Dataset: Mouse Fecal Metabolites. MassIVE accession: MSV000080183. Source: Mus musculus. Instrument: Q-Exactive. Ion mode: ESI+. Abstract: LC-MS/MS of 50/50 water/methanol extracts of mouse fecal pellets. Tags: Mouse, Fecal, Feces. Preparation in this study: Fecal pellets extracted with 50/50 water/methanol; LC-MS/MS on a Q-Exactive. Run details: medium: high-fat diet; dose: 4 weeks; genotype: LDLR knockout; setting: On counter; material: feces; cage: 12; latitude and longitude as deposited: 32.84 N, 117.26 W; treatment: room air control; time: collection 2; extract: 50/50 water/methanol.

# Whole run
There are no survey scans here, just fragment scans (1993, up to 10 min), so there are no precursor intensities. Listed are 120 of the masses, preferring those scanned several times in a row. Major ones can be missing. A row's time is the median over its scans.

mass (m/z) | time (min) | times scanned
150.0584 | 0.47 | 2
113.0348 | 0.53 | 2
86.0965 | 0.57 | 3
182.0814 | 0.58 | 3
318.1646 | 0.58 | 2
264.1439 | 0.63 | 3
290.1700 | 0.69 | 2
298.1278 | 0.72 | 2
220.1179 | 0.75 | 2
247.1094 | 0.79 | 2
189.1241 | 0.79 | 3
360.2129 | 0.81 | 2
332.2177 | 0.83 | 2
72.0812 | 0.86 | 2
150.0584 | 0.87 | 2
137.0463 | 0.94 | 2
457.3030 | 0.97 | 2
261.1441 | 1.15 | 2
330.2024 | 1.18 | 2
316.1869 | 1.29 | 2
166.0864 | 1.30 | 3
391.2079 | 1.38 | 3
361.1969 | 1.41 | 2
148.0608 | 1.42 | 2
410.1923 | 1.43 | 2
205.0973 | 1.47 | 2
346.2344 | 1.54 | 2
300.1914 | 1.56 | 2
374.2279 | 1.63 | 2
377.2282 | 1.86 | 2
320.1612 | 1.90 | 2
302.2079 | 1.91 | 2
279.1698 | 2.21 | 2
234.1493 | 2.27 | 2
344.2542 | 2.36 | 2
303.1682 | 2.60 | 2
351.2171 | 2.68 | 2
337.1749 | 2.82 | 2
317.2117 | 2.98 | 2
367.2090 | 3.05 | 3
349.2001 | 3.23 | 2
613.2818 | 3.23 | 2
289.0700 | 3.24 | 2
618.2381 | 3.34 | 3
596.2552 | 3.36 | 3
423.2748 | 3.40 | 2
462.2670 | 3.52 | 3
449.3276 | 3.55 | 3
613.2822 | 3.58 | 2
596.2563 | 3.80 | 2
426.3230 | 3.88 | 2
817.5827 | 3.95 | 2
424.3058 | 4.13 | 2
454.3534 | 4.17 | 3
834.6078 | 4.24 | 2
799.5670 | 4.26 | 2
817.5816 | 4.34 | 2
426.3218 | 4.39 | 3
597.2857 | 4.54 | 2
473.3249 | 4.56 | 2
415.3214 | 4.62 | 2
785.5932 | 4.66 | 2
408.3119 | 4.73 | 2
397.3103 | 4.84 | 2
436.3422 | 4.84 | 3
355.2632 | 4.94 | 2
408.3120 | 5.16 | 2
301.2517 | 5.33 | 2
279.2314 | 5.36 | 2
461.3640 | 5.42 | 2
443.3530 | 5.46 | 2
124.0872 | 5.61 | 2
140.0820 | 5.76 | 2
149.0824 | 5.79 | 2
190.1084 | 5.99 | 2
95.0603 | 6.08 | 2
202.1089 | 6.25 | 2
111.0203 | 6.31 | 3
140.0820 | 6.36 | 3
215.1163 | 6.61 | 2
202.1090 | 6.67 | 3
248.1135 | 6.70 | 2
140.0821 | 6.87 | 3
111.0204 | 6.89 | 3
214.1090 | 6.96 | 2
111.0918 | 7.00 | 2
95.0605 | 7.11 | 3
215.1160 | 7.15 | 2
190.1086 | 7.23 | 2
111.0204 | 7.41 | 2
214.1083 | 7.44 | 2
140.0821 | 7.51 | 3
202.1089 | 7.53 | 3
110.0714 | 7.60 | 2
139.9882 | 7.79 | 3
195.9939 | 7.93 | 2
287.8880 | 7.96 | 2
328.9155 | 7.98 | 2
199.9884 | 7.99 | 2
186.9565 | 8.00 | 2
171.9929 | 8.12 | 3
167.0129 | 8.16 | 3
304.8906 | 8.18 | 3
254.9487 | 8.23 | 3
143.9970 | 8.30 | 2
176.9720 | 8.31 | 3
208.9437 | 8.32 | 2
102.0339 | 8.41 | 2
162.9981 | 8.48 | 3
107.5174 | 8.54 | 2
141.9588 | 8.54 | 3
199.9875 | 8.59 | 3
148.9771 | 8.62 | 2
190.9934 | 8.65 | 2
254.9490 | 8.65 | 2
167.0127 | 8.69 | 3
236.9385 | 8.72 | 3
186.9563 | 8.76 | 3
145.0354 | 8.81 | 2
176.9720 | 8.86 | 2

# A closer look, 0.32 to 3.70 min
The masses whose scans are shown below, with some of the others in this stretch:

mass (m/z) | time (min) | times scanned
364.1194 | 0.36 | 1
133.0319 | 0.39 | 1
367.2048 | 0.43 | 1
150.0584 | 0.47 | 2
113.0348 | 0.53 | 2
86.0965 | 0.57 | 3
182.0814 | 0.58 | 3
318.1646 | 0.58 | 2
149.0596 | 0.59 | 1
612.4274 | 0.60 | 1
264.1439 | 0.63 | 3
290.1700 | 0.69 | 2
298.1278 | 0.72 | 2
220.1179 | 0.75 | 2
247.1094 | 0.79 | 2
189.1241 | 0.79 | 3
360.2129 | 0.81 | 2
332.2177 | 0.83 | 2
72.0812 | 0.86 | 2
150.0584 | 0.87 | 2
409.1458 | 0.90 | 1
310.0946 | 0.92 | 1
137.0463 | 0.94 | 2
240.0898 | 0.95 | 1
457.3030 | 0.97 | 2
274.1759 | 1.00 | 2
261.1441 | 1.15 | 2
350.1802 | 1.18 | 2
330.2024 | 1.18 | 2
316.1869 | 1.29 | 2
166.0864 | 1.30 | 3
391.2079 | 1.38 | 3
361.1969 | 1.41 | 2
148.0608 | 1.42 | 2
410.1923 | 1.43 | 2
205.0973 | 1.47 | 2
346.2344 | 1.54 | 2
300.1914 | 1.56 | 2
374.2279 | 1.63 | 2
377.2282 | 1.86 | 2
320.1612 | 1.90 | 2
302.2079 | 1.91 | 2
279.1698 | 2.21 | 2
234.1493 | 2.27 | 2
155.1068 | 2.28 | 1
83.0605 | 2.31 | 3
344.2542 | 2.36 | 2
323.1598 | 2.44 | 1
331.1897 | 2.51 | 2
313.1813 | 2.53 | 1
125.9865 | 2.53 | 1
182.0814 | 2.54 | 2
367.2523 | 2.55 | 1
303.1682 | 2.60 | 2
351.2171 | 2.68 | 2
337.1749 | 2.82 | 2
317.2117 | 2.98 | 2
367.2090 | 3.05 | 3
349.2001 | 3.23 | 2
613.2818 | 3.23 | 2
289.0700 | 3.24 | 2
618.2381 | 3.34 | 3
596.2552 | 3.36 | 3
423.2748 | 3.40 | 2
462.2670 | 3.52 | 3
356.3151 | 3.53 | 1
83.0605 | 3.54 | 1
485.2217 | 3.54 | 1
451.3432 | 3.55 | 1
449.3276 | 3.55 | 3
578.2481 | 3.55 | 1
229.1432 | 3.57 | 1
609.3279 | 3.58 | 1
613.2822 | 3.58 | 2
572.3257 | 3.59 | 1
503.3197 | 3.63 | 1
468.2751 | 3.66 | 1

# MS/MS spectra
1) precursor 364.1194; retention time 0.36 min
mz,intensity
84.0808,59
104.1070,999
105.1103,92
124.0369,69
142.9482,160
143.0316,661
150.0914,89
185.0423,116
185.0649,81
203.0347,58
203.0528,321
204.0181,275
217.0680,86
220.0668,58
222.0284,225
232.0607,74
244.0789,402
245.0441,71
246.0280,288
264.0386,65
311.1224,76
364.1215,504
Fragments with one fitting formula: 104.1070 C5H14NO+, 84.0808 C5H10N+. Commonly read as 104.1070 (choline), though other structures fit.

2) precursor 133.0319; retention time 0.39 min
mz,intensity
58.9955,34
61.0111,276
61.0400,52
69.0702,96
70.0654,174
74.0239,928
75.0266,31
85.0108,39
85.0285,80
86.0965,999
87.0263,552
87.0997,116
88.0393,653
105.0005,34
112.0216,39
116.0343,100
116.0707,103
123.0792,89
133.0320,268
Neutral losses: CH2O2 to 87.0263. Fragments with one fitting formula: 85.0285 C4H5O2+, 69.0702 C5H9+.

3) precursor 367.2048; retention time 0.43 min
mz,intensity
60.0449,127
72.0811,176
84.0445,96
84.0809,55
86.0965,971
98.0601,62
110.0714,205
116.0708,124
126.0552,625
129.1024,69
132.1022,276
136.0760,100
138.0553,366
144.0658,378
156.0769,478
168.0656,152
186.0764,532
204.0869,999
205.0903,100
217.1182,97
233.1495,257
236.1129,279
Fragments with one fitting formula: 144.0658 C6H10NO3+, 116.0708 C5H10NO2+, 86.0965 C5H12N+, 84.0809 C5H10N+, 84.0445 C4H6NO+, 72.0811 C4H10N+, 60.0449 C2H6NO+. Commonly read as 86.0965 (leucine or isoleucine immonium), though other structures fit.

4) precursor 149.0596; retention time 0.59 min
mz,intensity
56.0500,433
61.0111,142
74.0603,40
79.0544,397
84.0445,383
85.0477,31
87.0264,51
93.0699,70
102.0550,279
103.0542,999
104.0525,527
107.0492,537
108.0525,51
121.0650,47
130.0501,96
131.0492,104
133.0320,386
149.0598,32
Ion C9H9O2+, likely [M+H]+ of C9H8O2; structure open.

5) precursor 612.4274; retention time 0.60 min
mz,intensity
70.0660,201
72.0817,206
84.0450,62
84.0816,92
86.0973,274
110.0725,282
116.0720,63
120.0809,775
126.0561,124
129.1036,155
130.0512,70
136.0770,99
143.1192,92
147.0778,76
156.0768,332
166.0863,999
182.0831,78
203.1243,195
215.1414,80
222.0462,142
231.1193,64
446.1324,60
Fragments with one fitting formula: 126.0561 C6H8NO2+, 120.0809 C8H10N+, 86.0973 C5H12N+, 84.0816 C5H10N+, 84.0450 C4H6NO+, 72.0817 C4H10N+, 70.0660 C4H8N+. Commonly read as 120.0809 (phenylalanine immonium), 86.0973 (leucine or isoleucine immonium), 70.0660 (proline immonium), though other structures fit.

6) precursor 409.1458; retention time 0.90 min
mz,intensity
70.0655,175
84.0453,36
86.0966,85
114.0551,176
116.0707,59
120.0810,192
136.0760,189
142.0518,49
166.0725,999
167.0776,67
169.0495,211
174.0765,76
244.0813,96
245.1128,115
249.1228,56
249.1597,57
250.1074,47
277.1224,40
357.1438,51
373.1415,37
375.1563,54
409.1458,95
Fragments with one fitting formula: 120.0810 C8H10N+, 116.0707 C5H10NO2+, 114.0551 C5H8NO2+, 86.0966 C5H12N+, 70.0655 C4H8N+. Commonly read as 120.0810 (phenylalanine immonium), 70.0655 (proline immonium), though other structures fit.

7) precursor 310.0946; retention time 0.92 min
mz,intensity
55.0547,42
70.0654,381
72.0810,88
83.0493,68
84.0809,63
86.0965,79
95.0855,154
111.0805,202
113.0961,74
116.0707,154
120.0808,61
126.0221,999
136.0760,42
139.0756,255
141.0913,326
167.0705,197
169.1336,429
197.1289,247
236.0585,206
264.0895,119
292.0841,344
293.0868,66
Ion C11H20NO7S+, likely [M+H]+ of C11H19NO7S; structure open. Confidence 0.79.
Peaks:
m/z 55.0547 C4H7+
m/z 70.0654 C4H8N+
m/z 72.0810 C4H10N+
m/z 83.0493 C5H7O+
m/z 84.0809 C5H10N+
m/z 86.0965 C5H12N+
m/z 95.0855 C7H11+
m/z 111.0805 C7H11O+ (C4H9NO6S lost)
m/z 113.0961 C7H13O+ (C4H7NO6S lost)
m/z 116.0707 C5H10NO2+ (C6H10O5S lost)
m/z 120.0808 C8H10N+
m/z 126.0221 C2H8NO3S+ (C9H12O4 lost)
m/z 136.0760 C8H10NO+
m/z 139.0756 C8H11O2+ (C3H9NO5S lost)
m/z 141.0913 C8H13O2+ (C3H7NO5S lost)
m/z 167.0705 C9H11O3+
m/z 236.0585 C8H14NO5S+ (C3H6O2 lost)
m/z 264.0895 C10H18NO5S+ (CH2O2 lost)
m/z 292.0841 C11H18NO6S+ (H2O lost)

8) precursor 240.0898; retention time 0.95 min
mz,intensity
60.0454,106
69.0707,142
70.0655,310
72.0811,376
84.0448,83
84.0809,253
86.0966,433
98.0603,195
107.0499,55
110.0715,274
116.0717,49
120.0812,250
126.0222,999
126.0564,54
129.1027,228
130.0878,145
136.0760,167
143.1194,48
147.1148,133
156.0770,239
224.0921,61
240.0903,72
Fragments with one fitting formula: 120.0812 C8H10N+, 107.0499 C7H7O+, 86.0966 C5H12N+, 84.0809 C5H10N+, 84.0448 C4H6NO+, 72.0811 C4H10N+, 70.0655 C4H8N+, 69.0707 C5H9+, 60.0454 C2H6NO+. Commonly read as 120.0812 (phenylalanine immonium), 86.0966 (leucine or isoleucine immonium), 84.0809 (lysine or pipecolate immonium), though other structures fit.

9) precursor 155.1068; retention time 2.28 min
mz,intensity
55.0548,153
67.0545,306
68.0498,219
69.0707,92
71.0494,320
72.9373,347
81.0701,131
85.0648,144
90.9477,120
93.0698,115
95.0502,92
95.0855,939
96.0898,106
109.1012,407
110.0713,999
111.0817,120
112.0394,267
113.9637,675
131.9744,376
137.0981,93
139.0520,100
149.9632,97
Ion C9H15O2+, likely [M+H]+ of C9H14O2; structure open.

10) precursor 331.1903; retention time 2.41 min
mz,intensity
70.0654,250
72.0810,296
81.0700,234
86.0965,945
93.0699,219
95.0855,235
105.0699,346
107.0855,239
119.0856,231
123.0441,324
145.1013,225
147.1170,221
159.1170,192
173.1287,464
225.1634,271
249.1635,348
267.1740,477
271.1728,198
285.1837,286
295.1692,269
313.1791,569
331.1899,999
Neutral losses: H2O to 313.1791, 2 H2O to 295.1692, CH2O2 to 285.1837, CH2O2 + H2O to 267.1740. Fragments with one fitting formula: 159.1170 C12H15+, 147.1170 C11H15+, 145.1013 C11H13+, 119.0856 C9H11+, 107.0855 C8H11+, 105.0699 C8H9+, 95.0855 C7H11+, 93.0699 C7H9+, 86.0965 C5H12N+, 81.0700 C6H9+, 72.0810 C4H10N+, 70.0654 C4H8N+. Commonly read as 86.0965 (leucine or isoleucine immonium), 70.0654 (proline immonium), though other structures fit.

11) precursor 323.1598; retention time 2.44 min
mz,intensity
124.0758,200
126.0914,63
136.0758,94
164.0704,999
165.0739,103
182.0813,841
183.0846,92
Tentative composition C16H23N2O5+. Confidence 0.51.
Peaks:
m/z 124.0758 C7H10NO+ (C9H13NO4 lost)
m/z 126.0914 C7H12NO+ (C9H11NO4 lost)
m/z 136.0758 C8H10NO+ (C8H13NO4 lost)
m/z 164.0704 C9H10NO2+ (C7H13NO3 lost)
m/z 182.0813 C9H12NO3+ (C7H11NO2 lost)

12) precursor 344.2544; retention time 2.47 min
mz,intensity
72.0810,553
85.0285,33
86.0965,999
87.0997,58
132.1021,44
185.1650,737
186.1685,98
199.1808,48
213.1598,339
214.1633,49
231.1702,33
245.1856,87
Ion C17H34N3O4+, likely [M+H]+ of C17H33N3O4; structure open. Confidence 0.99.
Peaks:
m/z 72.0810 C4H10N+
m/z 86.0965 C5H12N+
m/z 132.1021 C6H14NO2+
m/z 185.1650 C10H21N2O+ (C7H13NO3 lost)
m/z 199.1808 C11H23N2O+ (C6H11NO3 lost)
m/z 213.1598 C11H21N2O2+ (C6H13NO2 lost)
m/z 245.1856 C12H25N2O3+ (C5H9NO lost)
Chance of each structure for C17H33N3O4 [M+H]+:
0.06 Val-Ile-Ile, CCC(C)C(NC(=O)C(NC(=O)C(N)C(C)C)C(C)CC)C(=O)O
0.04 Val-Ile-Leu, CCC(C)C(NC(=O)C(N)C(C)C)C(=O)NC(CC(C)C)C(=O)O
0.03 Val-Leu-Ile, CCC(C)C(NC(=O)C(CC(C)C)NC(=O)C(N)C(C)C)C(=O)O
0.87 other

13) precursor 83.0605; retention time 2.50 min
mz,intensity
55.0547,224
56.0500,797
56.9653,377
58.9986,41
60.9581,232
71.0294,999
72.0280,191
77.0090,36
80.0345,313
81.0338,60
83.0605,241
The ion is C4H7N2+. This scan alone may not settle the call. Much of the strong signal is not assigned to this ion.

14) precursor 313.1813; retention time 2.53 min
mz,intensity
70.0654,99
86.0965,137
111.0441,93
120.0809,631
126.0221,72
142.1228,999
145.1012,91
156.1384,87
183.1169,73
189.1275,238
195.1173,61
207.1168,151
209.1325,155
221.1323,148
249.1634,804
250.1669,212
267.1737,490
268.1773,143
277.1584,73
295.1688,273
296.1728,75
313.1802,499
Fragments with one fitting formula: 145.1012 C11H13+, 86.0965 C5H12N+, 70.0654 C4H8N+.

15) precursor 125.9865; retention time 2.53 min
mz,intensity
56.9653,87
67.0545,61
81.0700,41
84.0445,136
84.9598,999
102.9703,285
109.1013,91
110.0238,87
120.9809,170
Reads as calcium adduct ion (CaC3H4NO2+). Confidence 0.65.

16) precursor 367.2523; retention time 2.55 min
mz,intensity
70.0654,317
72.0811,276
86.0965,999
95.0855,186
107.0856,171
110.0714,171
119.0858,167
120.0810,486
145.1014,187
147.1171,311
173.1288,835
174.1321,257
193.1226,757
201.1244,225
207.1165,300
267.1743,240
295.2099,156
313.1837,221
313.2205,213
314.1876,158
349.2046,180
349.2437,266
Neutral losses: H2O to 349.2437, 3 H2O to 313.2205. Fragments with one fitting formula: 147.1171 C11H15+, 145.1014 C11H13+, 120.0810 C8H10N+, 119.0858 C9H11+, 107.0856 C8H11+, 95.0855 C7H11+, 86.0965 C5H12N+, 72.0811 C4H10N+, 70.0654 C4H8N+. Commonly read as 120.0810 (phenylalanine immonium), 86.0965 (leucine or isoleucine immonium), 70.0654 (proline immonium), though other structures fit.

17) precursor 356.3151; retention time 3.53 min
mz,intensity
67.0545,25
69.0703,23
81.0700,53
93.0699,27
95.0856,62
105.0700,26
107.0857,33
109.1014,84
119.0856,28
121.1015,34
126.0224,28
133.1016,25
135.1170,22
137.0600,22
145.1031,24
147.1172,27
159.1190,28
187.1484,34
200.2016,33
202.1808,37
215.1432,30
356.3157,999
Tentative composition C21H42NO3+. Confidence 0.61.
Peaks:
m/z 67.0545 C5H7+
m/z 69.0703 C5H9+
m/z 81.0700 C6H9+
m/z 93.0699 C7H9+
m/z 95.0856 C7H11+
m/z 105.0700 C8H9+
m/z 107.0857 C8H11+
m/z 109.1014 C8H13+
m/z 119.0856 C9H11+
m/z 121.1015 C9H13+
m/z 133.1016 C10H13+
m/z 135.1170 C10H15+
m/z 137.0600 C8H9O2+
m/z 147.1172 C11H15+
m/z 187.1484 C14H19+
m/z 200.2016 C12H26NO+ (C9H16O2 lost)
m/z 202.1808 C11H24NO2+ (C10H18O lost)
m/z 356.3157 C21H42NO3+ (precursor)

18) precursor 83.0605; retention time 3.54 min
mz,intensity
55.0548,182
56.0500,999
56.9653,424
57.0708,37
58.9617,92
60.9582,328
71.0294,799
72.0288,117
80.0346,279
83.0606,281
The ion is C4H7N2+. This scan alone may not settle the call. Much of the strong signal is not assigned to this ion.

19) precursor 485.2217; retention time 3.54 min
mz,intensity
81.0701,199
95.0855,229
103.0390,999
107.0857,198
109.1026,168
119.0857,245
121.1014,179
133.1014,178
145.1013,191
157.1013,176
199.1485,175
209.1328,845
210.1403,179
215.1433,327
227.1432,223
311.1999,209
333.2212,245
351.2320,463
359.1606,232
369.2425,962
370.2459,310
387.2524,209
Ion C24H37O8S+, likely [M+H]+ of C24H36O8S; structure open. Confidence 0.86.
Peaks:
m/z 81.0701 C6H9+
m/z 95.0855 C7H11+
m/z 103.0390 C4H7O3+
m/z 107.0857 C8H11+
m/z 119.0857 C9H11+
m/z 121.1014 C9H13+
m/z 133.1014 C10H13+
m/z 145.1013 C11H13+
m/z 157.1013 C12H13+
m/z 199.1485 C15H19+
m/z 209.1328 C16H17+
m/z 210.1403 C16H18+•
m/z 215.1433 C15H19O+
m/z 227.1432 C16H19O+
m/z 311.1999 C21H27O2+
m/z 387.2524 C24H35O4+ (H2O4S lost)

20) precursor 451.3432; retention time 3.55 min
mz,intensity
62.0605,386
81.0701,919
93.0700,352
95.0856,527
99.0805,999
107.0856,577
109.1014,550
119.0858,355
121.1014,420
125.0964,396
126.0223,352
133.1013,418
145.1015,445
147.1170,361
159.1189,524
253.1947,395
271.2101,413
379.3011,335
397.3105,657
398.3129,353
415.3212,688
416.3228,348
Tentative composition C27H47O5+. Confidence 0.74.
Peaks:
m/z 81.0701 C6H9+
m/z 93.0700 C7H9+
m/z 95.0856 C7H11+
m/z 99.0805 C6H11O+
m/z 107.0856 C8H11+
m/z 109.1014 C8H13+
m/z 119.0858 C9H11+
m/z 121.1014 C9H13+
m/z 125.0964 C8H13O+
m/z 133.1013 C10H13+
m/z 145.1015 C11H13+
m/z 147.1170 C11H15+
m/z 379.3011 C27H39O+
m/z 397.3105 C27H41O2+ (3 H2O lost)
m/z 415.3212 C27H43O3+ (2 H2O lost)

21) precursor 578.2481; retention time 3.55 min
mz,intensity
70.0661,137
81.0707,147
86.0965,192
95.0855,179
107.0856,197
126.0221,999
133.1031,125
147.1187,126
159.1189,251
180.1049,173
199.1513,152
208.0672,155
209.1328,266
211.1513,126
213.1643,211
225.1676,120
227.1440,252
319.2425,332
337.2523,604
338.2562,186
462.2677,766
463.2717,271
[M+H-H2O]+ of C26H45NO10S2; a weak lead is 3-Sulfocholyltaurine, CC(CCC(=O)NCCS(=O)(=O)O)C1CCC2C3C(O)CC4CC(OS(=O)(=O)O)CCC4(C)C3CC(O)C12C or something close to it. Confidence 0.52.
Peaks:
m/z 70.0661 C4H8N+
m/z 81.0707 C6H9+
m/z 86.0965 C5H12N+
m/z 95.0855 C7H11+
m/z 107.0856 C8H11+
m/z 126.0221 C2H8NO3S+
m/z 180.1049 C7H18NO2S+
m/z 199.1513 C12H23S+
m/z 209.1328 C16H17+
m/z 211.1513 C13H23S+
m/z 213.1643 C16H21+
m/z 225.1676 C14H25S+
m/z 227.1440 C16H19O+
m/z 319.2425 C24H31+
m/z 337.2523 C24H33O+
m/z 462.2677 C22H40NO9+ (C4H4S2 lost)
Chance of each structure:
0.20 3-Sulfocholyltaurine, CC(CCC(=O)NCCS(=O)(=O)O)C1CCC2C3C(O)CC4CC(OS(=O)(=O)O)CCC4(C)C3CC(O)C12C as [M+H-H2O]+
0.07 CC(CCC(=O)NCCS(=O)(=O)O)C1CCC2C3C(OS(=O)(=O)O)CC4CC(O)CCC4(C)C3CC(O)C12C as [M+H-H2O]+
0.06 CC(CCC(=O)NCCS(=O)(=O)O)C1CCC2C3C(O)C=C4CC(OS(=O)(=O)O)CCC4(C)C3CCC12C as [M+H]+
0.67 other

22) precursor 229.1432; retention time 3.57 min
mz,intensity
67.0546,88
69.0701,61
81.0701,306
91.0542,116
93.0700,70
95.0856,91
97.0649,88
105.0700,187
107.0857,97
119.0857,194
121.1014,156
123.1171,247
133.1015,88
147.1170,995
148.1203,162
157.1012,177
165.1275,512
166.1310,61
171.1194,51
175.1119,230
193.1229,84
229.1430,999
Probably FA 12:2;O2, C12H20O4, as [M+H]+. Confidence 0.77.
Peaks:
m/z 67.0546 C5H7+ (C7H14O4 lost)
m/z 69.0701 C5H9+ (C7H12O4 lost)
m/z 81.0701 C6H9+ (C6H12O4 lost)
m/z 91.0542 C7H7+
m/z 93.0700 C7H9+ (C5H12O4 lost)
m/z 95.0856 C7H11+ (C5H10O4 lost)
m/z 97.0649 C6H9O+ (C6H12O3 lost)
m/z 105.0700 C8H9+
m/z 107.0857 C8H11+ (C4H10O4 lost)
m/z 119.0857 C9H11+
m/z 121.1014 C9H13+ (C3H8O4 lost)
m/z 123.1171 C9H15+ (C3H6O4 lost)
m/z 133.1015 C10H13+
m/z 147.1170 C11H15+
m/z 157.1012 C12H13+
m/z 165.1275 C11H17O+ (CH2O2 + H2O lost)
m/z 175.1119 C12H15O+ (3 H2O lost)
m/z 193.1229 C12H17O2+ (2 H2O lost)
m/z 229.1430 C12H21O4+ (precursor)

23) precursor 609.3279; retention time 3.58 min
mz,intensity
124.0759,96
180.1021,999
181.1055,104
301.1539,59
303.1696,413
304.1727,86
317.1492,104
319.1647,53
Tentative composition C33H45N4O7+. Confidence 0.87.
Peaks:
m/z 124.0759 C7H10NO+
m/z 180.1021 C10H14NO2+
m/z 301.1539 C17H21N2O3+
m/z 303.1696 C17H23N2O3+
m/z 317.1492 C17H21N2O4+
m/z 319.1647 C17H23N2O4+

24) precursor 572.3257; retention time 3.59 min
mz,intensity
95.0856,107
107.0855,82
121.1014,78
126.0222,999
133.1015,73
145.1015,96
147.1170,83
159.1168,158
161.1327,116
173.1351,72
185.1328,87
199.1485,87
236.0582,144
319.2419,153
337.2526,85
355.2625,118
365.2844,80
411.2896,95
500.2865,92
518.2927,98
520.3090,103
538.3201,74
Ion C29H50NO8S+, likely [M+H]+ of C29H49NO8S; structure open. Confidence 0.74.
Peaks:
m/z 95.0856 C7H11+
m/z 107.0855 C8H11+
m/z 121.1014 C9H13+
m/z 126.0222 C2H8NO3S+
m/z 133.1015 C10H13+
m/z 145.1015 C11H13+
m/z 147.1170 C11H15+
m/z 159.1168 C12H15+
m/z 161.1327 C12H17+
m/z 173.1351 C10H21S+
m/z 185.1328 C14H17+
m/z 199.1485 C15H19+
m/z 236.0582 C8H14NO5S+
m/z 355.2625 C24H35O2+
m/z 365.2844 C26H37O+
m/z 411.2896 C27H39O3+
m/z 500.2865 C29H42NO4S+
m/z 518.2927 C29H44NO5S+ (3 H2O lost)

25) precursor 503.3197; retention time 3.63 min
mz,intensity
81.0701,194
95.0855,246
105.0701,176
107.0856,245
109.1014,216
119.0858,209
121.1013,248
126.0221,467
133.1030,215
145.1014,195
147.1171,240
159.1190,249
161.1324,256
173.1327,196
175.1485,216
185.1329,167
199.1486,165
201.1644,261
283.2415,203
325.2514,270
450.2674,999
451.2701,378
Tentative composition C29H44NO6+. What was isolated is the M+1 isotope of that ion. Confidence 0.74.

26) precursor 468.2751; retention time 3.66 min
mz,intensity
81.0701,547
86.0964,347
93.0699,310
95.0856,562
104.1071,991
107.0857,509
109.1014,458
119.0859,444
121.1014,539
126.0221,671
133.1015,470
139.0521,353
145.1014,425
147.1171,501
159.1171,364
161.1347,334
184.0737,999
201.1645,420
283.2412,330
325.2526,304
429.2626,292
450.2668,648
Neutral losses: H2O to 450.2668. Fragments with one fitting formula: 159.1171 C12H15+, 147.1171 C11H15+, 145.1014 C11H13+, 133.1015 C10H13+, 121.1014 C9H13+, 119.0859 C9H11+, 109.1014 C8H13+, 107.0857 C8H11+, 104.1071 C5H14NO+, 95.0856 C7H11+, 93.0699 C7H9+, 86.0964 C5H12N+, 81.0701 C6H9+. Commonly read as 104.1071 (choline), though other structures fit. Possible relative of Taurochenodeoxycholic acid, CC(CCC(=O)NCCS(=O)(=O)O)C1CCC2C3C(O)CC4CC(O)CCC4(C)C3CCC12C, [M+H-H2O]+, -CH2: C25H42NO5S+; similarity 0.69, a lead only.

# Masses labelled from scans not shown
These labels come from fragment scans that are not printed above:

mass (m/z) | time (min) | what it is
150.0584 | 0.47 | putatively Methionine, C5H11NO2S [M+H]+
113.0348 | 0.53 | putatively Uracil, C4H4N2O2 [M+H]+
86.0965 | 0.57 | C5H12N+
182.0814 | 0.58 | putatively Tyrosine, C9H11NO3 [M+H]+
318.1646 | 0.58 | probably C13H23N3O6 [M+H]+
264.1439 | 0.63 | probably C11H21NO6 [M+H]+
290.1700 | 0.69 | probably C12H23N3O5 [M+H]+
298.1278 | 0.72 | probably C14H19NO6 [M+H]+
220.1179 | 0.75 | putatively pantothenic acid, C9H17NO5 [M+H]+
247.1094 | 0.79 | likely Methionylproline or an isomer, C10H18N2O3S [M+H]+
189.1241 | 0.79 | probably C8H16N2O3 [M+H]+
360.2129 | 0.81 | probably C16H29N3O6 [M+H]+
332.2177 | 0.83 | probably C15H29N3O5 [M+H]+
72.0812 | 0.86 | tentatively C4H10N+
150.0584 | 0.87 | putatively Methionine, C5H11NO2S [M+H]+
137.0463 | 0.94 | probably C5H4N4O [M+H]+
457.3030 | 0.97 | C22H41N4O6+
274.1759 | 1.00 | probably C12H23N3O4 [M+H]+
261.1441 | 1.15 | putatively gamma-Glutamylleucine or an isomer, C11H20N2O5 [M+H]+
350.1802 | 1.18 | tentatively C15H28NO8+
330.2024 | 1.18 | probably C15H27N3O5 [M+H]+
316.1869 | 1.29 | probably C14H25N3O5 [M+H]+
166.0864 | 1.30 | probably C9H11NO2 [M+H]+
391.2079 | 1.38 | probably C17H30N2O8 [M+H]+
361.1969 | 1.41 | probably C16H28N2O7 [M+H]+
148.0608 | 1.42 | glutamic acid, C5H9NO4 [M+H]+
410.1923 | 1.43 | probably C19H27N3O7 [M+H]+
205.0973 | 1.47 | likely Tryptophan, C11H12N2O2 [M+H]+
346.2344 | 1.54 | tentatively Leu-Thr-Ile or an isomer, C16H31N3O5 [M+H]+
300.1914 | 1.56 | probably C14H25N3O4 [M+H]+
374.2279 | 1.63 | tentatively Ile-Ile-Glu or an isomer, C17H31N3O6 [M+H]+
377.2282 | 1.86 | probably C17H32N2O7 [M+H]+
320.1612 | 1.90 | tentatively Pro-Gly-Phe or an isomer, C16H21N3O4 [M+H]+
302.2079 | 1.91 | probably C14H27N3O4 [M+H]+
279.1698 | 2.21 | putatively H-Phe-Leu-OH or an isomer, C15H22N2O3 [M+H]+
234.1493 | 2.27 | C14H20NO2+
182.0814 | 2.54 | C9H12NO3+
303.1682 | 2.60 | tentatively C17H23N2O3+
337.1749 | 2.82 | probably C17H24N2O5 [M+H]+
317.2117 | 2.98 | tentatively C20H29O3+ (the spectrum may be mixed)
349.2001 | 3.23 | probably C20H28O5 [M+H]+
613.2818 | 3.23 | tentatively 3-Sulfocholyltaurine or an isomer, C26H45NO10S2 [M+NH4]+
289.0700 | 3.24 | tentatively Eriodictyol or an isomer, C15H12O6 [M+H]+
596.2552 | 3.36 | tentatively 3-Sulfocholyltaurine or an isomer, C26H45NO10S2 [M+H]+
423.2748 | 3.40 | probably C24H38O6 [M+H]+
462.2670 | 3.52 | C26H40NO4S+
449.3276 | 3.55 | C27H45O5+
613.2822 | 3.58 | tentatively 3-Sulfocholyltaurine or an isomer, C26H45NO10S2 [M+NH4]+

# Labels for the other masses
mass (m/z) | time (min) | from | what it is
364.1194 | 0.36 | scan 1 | unlabelled
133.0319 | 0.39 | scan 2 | unlabelled
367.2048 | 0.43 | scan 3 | unlabelled
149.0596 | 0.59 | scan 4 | probably C9H8O2 [M+H]+
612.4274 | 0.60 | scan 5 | unlabelled
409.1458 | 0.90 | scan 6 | unlabelled
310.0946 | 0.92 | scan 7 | probably C11H19NO7S [M+H]+
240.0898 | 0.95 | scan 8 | unlabelled
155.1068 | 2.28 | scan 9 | probably C9H14O2 [M+H]+
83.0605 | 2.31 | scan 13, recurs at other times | probably C4H7N2+ (the spectrum may be mixed) (perhaps background, or a peak's tail)
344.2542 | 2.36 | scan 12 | probably C17H33N3O4 [M+H]+
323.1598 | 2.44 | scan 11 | tentatively C16H23N2O5+
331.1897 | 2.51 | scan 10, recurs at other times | unlabelled (perhaps background, or a peak's tail)
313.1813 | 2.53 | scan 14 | unlabelled
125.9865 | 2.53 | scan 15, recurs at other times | probably a calcium adduct ion (perhaps background, or a peak's tail)
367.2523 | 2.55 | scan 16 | unlabelled
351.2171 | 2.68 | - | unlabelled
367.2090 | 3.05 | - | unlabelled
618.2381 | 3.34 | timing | probably [M+Na]+ of the molecule that gives 596.2552 (tentatively 3-Sulfocholyltaurine or an isomer)
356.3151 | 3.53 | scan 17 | tentatively C21H42NO3+
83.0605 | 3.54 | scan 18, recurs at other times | probably C4H7N2+ (the spectrum may be mixed) (perhaps background, or a peak's tail)
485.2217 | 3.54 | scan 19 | probably C24H36O8S [M+H]+
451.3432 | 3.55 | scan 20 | tentatively C27H47O5+
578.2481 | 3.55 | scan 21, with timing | probably [M+H-H2O]+ of the molecule that gives 613.2822 (tentatively 3-Sulfocholyltaurine or an isomer)
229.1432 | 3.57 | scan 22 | likely FA 12:2;O2, C12H20O4 [M+H]+
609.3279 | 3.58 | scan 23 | tentatively C33H45N4O7+
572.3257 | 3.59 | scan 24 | probably C29H49NO8S [M+H]+
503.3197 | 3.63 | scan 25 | perhaps an isotope peak of C29H44NO6+
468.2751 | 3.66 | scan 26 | unlabelled

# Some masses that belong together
- At 3.36 min, 2 masses probably come from one molecule, tentatively 3-Sulfocholyltaurine or an isomer (C26H45NO10S2): 596.2552 [M+H]+ and 618.2381 [M+Na]+.
- At 3.58 min, 2 masses probably come from one molecule, tentatively 3-Sulfocholyltaurine or an isomer (C26H45NO10S2): 613.2822 [M+NH4]+ and 578.2481 [M+H-H2O]+.